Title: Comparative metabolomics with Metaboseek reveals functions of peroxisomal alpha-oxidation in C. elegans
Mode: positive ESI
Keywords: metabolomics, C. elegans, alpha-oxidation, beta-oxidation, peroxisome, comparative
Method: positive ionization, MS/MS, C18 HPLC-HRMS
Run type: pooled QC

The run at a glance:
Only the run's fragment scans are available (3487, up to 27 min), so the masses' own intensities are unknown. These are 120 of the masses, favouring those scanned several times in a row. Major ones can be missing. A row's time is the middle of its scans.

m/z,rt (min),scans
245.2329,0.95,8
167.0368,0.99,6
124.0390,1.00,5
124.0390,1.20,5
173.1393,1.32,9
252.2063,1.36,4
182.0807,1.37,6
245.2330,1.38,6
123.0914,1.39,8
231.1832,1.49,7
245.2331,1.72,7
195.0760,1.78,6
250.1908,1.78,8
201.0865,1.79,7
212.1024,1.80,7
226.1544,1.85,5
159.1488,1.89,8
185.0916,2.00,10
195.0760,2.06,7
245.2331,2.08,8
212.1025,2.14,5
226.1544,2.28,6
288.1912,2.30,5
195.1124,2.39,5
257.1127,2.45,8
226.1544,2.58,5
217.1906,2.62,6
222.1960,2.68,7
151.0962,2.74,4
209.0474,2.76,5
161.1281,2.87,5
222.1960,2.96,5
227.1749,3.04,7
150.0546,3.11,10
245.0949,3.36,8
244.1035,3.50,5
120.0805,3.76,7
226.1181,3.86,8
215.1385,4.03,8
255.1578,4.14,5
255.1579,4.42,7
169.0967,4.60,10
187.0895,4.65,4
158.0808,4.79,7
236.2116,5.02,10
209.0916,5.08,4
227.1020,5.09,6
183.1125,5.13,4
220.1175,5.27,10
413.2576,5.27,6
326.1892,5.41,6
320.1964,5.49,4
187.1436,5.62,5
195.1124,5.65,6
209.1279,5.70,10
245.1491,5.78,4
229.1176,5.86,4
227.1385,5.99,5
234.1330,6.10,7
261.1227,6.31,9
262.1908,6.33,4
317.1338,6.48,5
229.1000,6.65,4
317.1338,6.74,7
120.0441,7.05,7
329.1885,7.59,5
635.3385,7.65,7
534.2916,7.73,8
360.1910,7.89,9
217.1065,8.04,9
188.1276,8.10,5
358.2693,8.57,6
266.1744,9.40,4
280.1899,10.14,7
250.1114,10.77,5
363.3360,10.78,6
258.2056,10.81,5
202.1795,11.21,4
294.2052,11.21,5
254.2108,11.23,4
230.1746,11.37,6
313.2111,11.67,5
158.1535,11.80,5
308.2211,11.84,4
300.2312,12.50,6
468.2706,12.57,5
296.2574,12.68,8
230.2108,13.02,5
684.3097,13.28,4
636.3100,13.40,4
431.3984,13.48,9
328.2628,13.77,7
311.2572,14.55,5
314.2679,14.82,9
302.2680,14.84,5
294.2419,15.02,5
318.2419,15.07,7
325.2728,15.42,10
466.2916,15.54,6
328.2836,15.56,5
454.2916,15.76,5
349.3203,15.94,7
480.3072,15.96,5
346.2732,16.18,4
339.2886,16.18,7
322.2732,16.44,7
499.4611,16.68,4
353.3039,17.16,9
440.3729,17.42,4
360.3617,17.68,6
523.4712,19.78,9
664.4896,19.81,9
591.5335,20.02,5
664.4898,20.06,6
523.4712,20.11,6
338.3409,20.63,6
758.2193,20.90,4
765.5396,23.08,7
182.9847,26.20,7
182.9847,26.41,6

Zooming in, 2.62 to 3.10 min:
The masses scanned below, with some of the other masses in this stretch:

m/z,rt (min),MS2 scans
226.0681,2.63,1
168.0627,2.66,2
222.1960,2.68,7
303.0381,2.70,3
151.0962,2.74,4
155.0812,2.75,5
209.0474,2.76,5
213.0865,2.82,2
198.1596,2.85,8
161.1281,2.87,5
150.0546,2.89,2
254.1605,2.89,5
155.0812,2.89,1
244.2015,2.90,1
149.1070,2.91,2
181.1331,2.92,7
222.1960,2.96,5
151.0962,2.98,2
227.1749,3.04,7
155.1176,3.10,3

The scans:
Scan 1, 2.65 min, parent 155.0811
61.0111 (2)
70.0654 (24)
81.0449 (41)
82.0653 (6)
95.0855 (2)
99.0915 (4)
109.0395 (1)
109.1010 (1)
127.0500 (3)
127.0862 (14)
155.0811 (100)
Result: Likely formula C7H10N2O2 ([M+H]+, ion C7H11N2O2+). Estimated probability 1.00.
Annotated peaks: 155.0811 precursor; 127.0862 C6H11N2O+ (CO lost); 127.0500 C5H7N2O2+ (C2H4 lost); 99.0915 C5H11N2+ (C2O2 lost); 82.0653 C5H8N+ (C2H3NO2 lost); 81.0449 C4H5N2+ (C3H6O2 lost); 70.0654 C4H8N+ (C3H3NO2 lost)
Structure candidates for C7H10N2O2 [M+H]+, most likely first: Cyclo-prolylglycine, O=C1NCC(=O)N2CCCC12, p=0.25; none of these, p=0.75

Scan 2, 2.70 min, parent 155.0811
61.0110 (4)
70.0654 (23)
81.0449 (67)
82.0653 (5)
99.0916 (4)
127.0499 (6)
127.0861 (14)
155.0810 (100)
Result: Likely formula C7H10N2O2 ([M+H]+, ion C7H11N2O2+). Estimated probability 1.00.
Annotated peaks: 155.0810 precursor; 127.0861 C6H11N2O+ (CO lost); 127.0499 C5H7N2O2+ (C2H4 lost); 99.0916 C5H11N2+ (C2O2 lost); 82.0653 C5H8N+ (C2H3NO2 lost); 81.0449 C4H5N2+ (C3H6O2 lost); 70.0654 C4H8N+ (C3H3NO2 lost)
Structure candidates for C7H10N2O2 [M+H]+, most likely first: Cyclo-prolylglycine, O=C1NCC(=O)N2CCCC12, p=0.25; none of these, p=0.75

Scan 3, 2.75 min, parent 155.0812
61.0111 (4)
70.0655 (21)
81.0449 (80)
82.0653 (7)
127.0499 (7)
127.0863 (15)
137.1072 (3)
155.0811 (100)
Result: Likely formula C7H10N2O2 ([M+H]+, ion C7H11N2O2+). Estimated probability 1.00.
Annotated peaks: 155.0811 precursor; 127.0863 C6H11N2O+ (CO lost); 127.0499 C5H7N2O2+ (C2H4 lost); 82.0653 C5H8N+ (C2H3NO2 lost); 81.0449 C4H5N2+ (C3H6O2 lost); 70.0655 C4H8N+ (C3H3NO2 lost)
Structure candidates for C7H10N2O2 [M+H]+, most likely first: Cyclo-prolylglycine, O=C1NCC(=O)N2CCCC12, p=0.25; none of these, p=0.75

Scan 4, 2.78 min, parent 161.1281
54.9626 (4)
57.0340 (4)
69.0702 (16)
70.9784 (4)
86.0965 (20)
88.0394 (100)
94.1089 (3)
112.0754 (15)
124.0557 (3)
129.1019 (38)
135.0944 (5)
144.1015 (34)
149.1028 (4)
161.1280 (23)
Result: Ion formula C7H17N2O2+; adduct and structure open. Estimated probability 1.00. Likely class: Carboxylic acids and derivatives.
Annotated peaks: 161.1280 precursor; 144.1015 C7H14NO2+ (NH3 lost); 129.1019 C6H13N2O+ (CH4O lost); 112.0754 C6H10NO+; 88.0394 C3H6NO2+ (C4H11N lost); 86.0965 C5H12N+ (C2H5NO2 lost); 69.0702 C5H9+ (C2H8N2O2 lost)

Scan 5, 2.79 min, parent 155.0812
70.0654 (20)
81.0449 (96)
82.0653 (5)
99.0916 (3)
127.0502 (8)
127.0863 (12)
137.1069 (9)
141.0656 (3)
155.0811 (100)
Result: Likely formula C7H10N2O2 ([M+H]+, ion C7H11N2O2+). Estimated probability 0.99.
Annotated peaks: 155.0811 precursor; 127.0863 C6H11N2O+ (CO lost); 127.0502 C5H7N2O2+ (C2H4 lost); 82.0653 C5H8N+ (C2H3NO2 lost); 81.0449 C4H5N2+ (C3H6O2 lost); 70.0654 C4H8N+ (C3H3NO2 lost)
Structure candidates for C7H10N2O2 [M+H]+, most likely first: Cyclo-prolylglycine, O=C1NCC(=O)N2CCCC12, p=0.25; none of these, p=0.75

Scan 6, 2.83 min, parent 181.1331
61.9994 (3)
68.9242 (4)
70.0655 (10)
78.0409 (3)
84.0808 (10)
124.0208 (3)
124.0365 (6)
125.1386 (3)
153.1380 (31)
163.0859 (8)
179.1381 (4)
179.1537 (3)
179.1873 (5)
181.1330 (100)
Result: Best ion formula, uncertain: C10H17N2O+. The call may need more than this one scan. Estimated probability 0.84.
Annotated peaks: 181.1330 precursor; 153.1380 C9H17N2+ (CO lost); 84.0808 C5H10N+ (C5H7NO lost); 70.0655 C4H8N+
Structure candidates for C10H16N2O [M+H]+, most likely first: Smipine, O=CN1CCCCC1C1=NCCC1, p=0.06; O=C1C2CCCN2CC2CCCN12 (in silico), p=0.05; none of these, p=0.89

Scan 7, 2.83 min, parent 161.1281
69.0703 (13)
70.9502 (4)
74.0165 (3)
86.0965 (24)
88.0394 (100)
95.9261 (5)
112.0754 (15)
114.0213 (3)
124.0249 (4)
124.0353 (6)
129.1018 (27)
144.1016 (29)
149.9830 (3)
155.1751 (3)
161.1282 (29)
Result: Ion formula C7H17N2O2+; adduct and structure open. Estimated probability 1.00. Likely class: Carboxylic acids and derivatives.
Annotated peaks: 161.1282 precursor; 144.1016 C7H14NO2+ (NH3 lost); 129.1018 C6H13N2O+ (CH4O lost); 112.0754 C6H10NO+; 88.0394 C3H6NO2+ (C4H11N lost); 86.0965 C5H12N+ (C2H5NO2 lost); 69.0703 C5H9+ (C2H8N2O2 lost)

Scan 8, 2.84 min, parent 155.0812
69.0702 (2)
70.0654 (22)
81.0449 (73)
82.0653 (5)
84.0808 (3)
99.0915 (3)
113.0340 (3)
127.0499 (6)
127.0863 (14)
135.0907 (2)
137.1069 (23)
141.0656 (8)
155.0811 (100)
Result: Tentatively Cyclo-prolylglycine, O=C1NCC(=O)N2CCCC12 or a related isomer (C7H10N2O2, [M+H]+). Estimated probability 0.69.
Annotated peaks: 155.0811 precursor; 141.0656 C6H9N2O2+ (CH2 lost); 127.0863 C6H11N2O+ (CO lost); 127.0499 C5H7N2O2+ (C2H4 lost); 99.0915 C5H11N2+ (C2O2 lost); 82.0653 C5H8N+ (C2H3NO2 lost); 81.0449 C4H5N2+ (C3H6O2 lost); 70.0654 C4H8N+ (C3H3NO2 lost)

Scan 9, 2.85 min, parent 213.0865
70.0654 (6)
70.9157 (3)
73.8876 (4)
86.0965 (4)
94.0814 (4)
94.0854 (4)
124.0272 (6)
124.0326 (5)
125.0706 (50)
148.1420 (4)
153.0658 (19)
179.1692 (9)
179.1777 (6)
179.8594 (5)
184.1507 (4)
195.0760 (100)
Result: Tentatively O=C(O)CC1NC(=O)C2CCCN2C1=O or a related isomer (C9H12N2O4, [M+H]+). Estimated probability 0.55.
Annotated peaks: 195.0760 C9H11N2O3+ (H2O lost); 153.0658 C7H9N2O2+ (C2H4O2 lost); 125.0706 C6H9N2O+ (C3H4O3 lost); 70.0654 C4H8N+

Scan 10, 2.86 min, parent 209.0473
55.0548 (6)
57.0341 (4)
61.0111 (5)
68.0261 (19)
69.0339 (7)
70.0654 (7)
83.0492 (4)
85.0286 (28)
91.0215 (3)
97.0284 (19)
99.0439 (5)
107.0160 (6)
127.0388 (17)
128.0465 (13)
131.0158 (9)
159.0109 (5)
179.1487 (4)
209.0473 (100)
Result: Low-mass fragments fit 99.0439 C5H7O2+, 85.0286 C4H5O2+, 83.0492 C5H7O+, 70.0654 C4H8N+.

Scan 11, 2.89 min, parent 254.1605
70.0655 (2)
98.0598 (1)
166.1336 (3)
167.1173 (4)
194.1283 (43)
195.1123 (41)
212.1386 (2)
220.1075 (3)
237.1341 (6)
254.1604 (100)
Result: Tentatively Verpacamide A, NC(N)=NCCCC1NC(=O)C2CCCN2C1=O or a related isomer (C11H19N5O2, [M+H]+). Estimated probability 0.60. Likely class: Carboxylic acids and derivatives.
Annotated peaks: 254.1604 precursor; 237.1341 C11H17N4O2+ (NH3 lost); 212.1386 C10H18N3O2+ (CH2N2 lost); 195.1123 C10H15N2O2+ (CH5N3 lost); 194.1283 C10H16N3O+ (CH4N2O lost); 167.1173 C9H15N2O+ (C2H5N3O lost); 166.1336 C9H16N3+ (C2H4N2O2 lost); 70.0655 C4H8N+

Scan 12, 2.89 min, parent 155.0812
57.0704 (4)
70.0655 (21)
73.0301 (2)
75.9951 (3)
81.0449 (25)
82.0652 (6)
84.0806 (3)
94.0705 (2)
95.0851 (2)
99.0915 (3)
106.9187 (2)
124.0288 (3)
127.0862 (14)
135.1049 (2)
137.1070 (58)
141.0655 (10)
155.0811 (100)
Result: Ion formula C7H11N2O2+; adduct and structure open. Estimated probability 0.99.
Annotated peaks: 155.0811 precursor; 141.0655 C6H9N2O2+ (CH2 lost); 127.0862 C6H11N2O+ (CO lost); 99.0915 C5H11N2+ (C2O2 lost); 84.0806 C5H10N+ (C2HNO2 lost); 82.0652 C5H8N+ (C2H3NO2 lost); 81.0449 C4H5N2+ (C3H6O2 lost); 70.0655 C4H8N+ (C3H3NO2 lost); 57.0704 C4H9+ (C3H2N2O2 lost)

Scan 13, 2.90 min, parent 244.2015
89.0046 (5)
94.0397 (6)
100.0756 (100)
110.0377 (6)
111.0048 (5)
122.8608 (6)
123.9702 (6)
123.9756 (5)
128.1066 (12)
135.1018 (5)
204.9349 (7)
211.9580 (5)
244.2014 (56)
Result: Likely formula C12H25N3O2 ([M+H]+, ion C12H26N3O2+). A better scan would help confirm this. Estimated probability 0.89.
Annotated peaks: 244.2014 precursor; 128.1066 C7H14NO+; 100.0756 C5H10NO+; 94.0397 C4H4N3+
Structure candidates for C12H25N3O2 [M+H]+, most likely first: CCC(=O)NCCCCNCCCNC(C)=O (in silico), p=0.10; CCC(=O)NCCCNCCCCNC(C)=O (in silico), p=0.04; none of these, p=0.86

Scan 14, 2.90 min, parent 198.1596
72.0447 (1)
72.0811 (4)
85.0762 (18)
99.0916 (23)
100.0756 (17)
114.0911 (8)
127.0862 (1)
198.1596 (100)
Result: Best ion formula, uncertain: C10H20N3O+. Estimated probability 0.70.
Annotated peaks: 198.1596 precursor; 127.0862 C6H11N2O+ (C4H9N lost); 114.0911 C6H12NO+ (C4H8N2 lost); 100.0756 C5H10NO+ (C5H10N2 lost); 99.0916 C5H11N2+ (C5H9NO lost); 85.0762 C4H9N2+; 72.0811 C4H10N+

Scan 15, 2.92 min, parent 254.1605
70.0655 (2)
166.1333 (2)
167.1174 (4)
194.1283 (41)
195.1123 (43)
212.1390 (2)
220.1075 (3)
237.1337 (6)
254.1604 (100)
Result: Tentatively Verpacamide A, NC(N)=NCCCC1NC(=O)C2CCCN2C1=O or a related isomer (C11H19N5O2, [M+H]+). Estimated probability 0.60. Likely class: Carboxylic acids and derivatives.
Annotated peaks: 254.1604 precursor; 237.1337 C11H17N4O2+ (NH3 lost); 195.1123 C10H15N2O2+ (CH5N3 lost); 194.1283 C10H16N3O+ (CH4N2O lost); 167.1174 C9H15N2O+ (C2H5N3O lost); 166.1333 C9H16N3+ (C2H4N2O2 lost)

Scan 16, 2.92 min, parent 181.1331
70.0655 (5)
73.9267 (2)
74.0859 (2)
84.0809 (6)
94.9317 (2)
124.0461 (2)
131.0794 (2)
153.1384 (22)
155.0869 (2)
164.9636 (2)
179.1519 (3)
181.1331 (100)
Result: Best ion formula, uncertain: C10H17N2O+. The call may need more than this one scan. Estimated probability 0.84.
Annotated peaks: 181.1331 precursor; 153.1384 C9H17N2+ (CO lost); 84.0809 C5H10N+ (C5H7NO lost); 70.0655 C4H8N+

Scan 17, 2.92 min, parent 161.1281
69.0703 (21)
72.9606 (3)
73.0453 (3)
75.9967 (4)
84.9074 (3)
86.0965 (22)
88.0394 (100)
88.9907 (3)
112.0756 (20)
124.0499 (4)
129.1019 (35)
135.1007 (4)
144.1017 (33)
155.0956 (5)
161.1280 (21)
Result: Ion formula C7H17N2O2+; adduct and structure open. Estimated probability 1.00. Likely class: Carboxylic acids and derivatives.
Annotated peaks: 161.1280 precursor; 144.1017 C7H14NO2+ (NH3 lost); 129.1019 C6H13N2O+ (CH4O lost); 112.0756 C6H10NO+; 88.0394 C3H6NO2+ (C4H11N lost); 86.0965 C5H12N+ (C2H5NO2 lost); 69.0703 C5H9+ (C2H8N2O2 lost)

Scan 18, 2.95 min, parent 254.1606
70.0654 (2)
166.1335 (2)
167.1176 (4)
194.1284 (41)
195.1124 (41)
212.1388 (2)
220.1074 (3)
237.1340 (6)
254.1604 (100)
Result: Tentatively Verpacamide A, NC(N)=NCCCC1NC(=O)C2CCCN2C1=O or a related isomer (C11H19N5O2, [M+H]+). Estimated probability 0.60. Likely class: Carboxylic acids and derivatives.
Annotated peaks: 254.1604 precursor; 237.1340 C11H17N4O2+ (NH3 lost); 212.1388 C10H18N3O2+ (CH2N2 lost); 195.1124 C10H15N2O2+ (CH5N3 lost); 194.1284 C10H16N3O+ (CH4N2O lost); 167.1176 C9H15N2O+ (C2H5N3O lost); 166.1335 C9H16N3+ (C2H4N2O2 lost); 70.0654 C4H8N+

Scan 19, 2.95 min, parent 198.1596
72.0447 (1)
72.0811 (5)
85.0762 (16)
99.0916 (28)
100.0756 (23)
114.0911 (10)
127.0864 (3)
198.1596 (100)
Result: Best ion formula, uncertain: C10H20N3O+. Estimated probability 0.70.
Annotated peaks: 198.1596 precursor; 127.0864 C6H11N2O+ (C4H9N lost); 114.0911 C6H12NO+ (C4H8N2 lost); 100.0756 C5H10NO+ (C5H10N2 lost); 99.0916 C5H11N2+ (C5H9NO lost); 85.0762 C4H9N2+; 72.0811 C4H10N+; 72.0447 C3H6NO+

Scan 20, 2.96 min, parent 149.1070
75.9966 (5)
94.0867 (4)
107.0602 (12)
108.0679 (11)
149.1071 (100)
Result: Likely formula C9H12N2 ([M+H]+, ion C9H13N2+). Estimated probability 0.94.
Annotated peaks: 149.1071 precursor; 108.0679 C6H8N2+•; 107.0602 C6H7N2+ (C3H6 lost)

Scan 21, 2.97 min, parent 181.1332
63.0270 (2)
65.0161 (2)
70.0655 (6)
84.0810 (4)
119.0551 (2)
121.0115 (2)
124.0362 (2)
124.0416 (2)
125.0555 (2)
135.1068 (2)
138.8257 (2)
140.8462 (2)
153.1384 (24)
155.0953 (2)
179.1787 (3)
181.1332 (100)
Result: Best ion formula, uncertain: C10H17N2O+. The call may need more than this one scan. Estimated probability 0.84.
Annotated peaks: 181.1332 precursor; 153.1384 C9H17N2+ (CO lost); 84.0810 C5H10N+ (C5H7NO lost); 70.0655 C4H8N+

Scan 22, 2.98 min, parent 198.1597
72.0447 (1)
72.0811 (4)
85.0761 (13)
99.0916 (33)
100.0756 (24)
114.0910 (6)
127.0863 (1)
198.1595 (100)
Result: Best ion formula, uncertain: C10H20N3O+. Estimated probability 0.70.
Annotated peaks: 198.1595 precursor; 127.0863 C6H11N2O+ (C4H9N lost); 114.0910 C6H12NO+ (C4H8N2 lost); 100.0756 C5H10NO+ (C5H10N2 lost); 99.0916 C5H11N2+ (C5H9NO lost); 85.0761 C4H9N2+; 72.0811 C4H10N+

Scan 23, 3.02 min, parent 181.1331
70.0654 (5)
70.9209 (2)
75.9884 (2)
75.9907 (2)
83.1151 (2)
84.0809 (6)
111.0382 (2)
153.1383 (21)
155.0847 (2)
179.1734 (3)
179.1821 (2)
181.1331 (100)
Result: Best ion formula, uncertain: C10H17N2O+. The call may need more than this one scan. Estimated probability 0.84.
Annotated peaks: 181.1331 precursor; 153.1383 C9H17N2+ (CO lost); 84.0809 C5H10N+ (C5H7NO lost); 70.0654 C4H8N+

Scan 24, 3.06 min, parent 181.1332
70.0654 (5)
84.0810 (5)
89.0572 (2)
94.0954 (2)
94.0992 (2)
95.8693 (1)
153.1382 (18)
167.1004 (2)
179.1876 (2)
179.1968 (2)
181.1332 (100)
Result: Ion formula C10H17N2O+; adduct and structure open. A better scan would help confirm this. Estimated probability 0.98.
Annotated peaks: 181.1332 precursor; 153.1382 C9H17N2+ (CO lost); 84.0810 C5H10N+ (C5H7NO lost); 70.0654 C4H8N+

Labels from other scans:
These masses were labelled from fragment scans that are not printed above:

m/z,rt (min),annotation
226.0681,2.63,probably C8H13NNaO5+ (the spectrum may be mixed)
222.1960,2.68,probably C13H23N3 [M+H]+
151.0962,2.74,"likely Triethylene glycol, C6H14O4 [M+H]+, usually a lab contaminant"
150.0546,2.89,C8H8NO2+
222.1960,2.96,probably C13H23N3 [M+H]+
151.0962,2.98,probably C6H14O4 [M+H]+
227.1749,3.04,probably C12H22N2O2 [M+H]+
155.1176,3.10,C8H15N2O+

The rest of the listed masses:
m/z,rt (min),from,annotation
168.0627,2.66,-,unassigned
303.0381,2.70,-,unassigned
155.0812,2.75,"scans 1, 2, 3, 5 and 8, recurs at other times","tentatively Cyclo-prolylglycine or an isomer, C7H10N2O2 [M+H]+ (perhaps background, or a peak's tail)"
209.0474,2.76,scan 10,unassigned
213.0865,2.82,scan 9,"tentatively O=C(O)CC1NC(=O)C2CCCN2C1=O or an isomer, C9H12N2O4 [M+H]+"
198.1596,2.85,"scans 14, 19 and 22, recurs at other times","tentatively C10H20N3O+ (perhaps background, or a peak's tail)"
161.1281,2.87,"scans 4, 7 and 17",C7H17N2O2+
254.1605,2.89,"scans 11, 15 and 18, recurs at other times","tentatively Verpacamide A or an isomer, C11H19N5O2 [M+H]+ (perhaps background, or a peak's tail)"
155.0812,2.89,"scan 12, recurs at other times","C7H11N2O2+ (perhaps background, or a peak's tail)"
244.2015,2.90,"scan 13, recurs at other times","probably C12H25N3O2 [M+H]+ (perhaps background, or a peak's tail)"
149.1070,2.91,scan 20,probably C9H12N2 [M+H]+
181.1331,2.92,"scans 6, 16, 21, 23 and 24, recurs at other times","tentatively C10H17N2O+ (perhaps background, or a peak's tail)"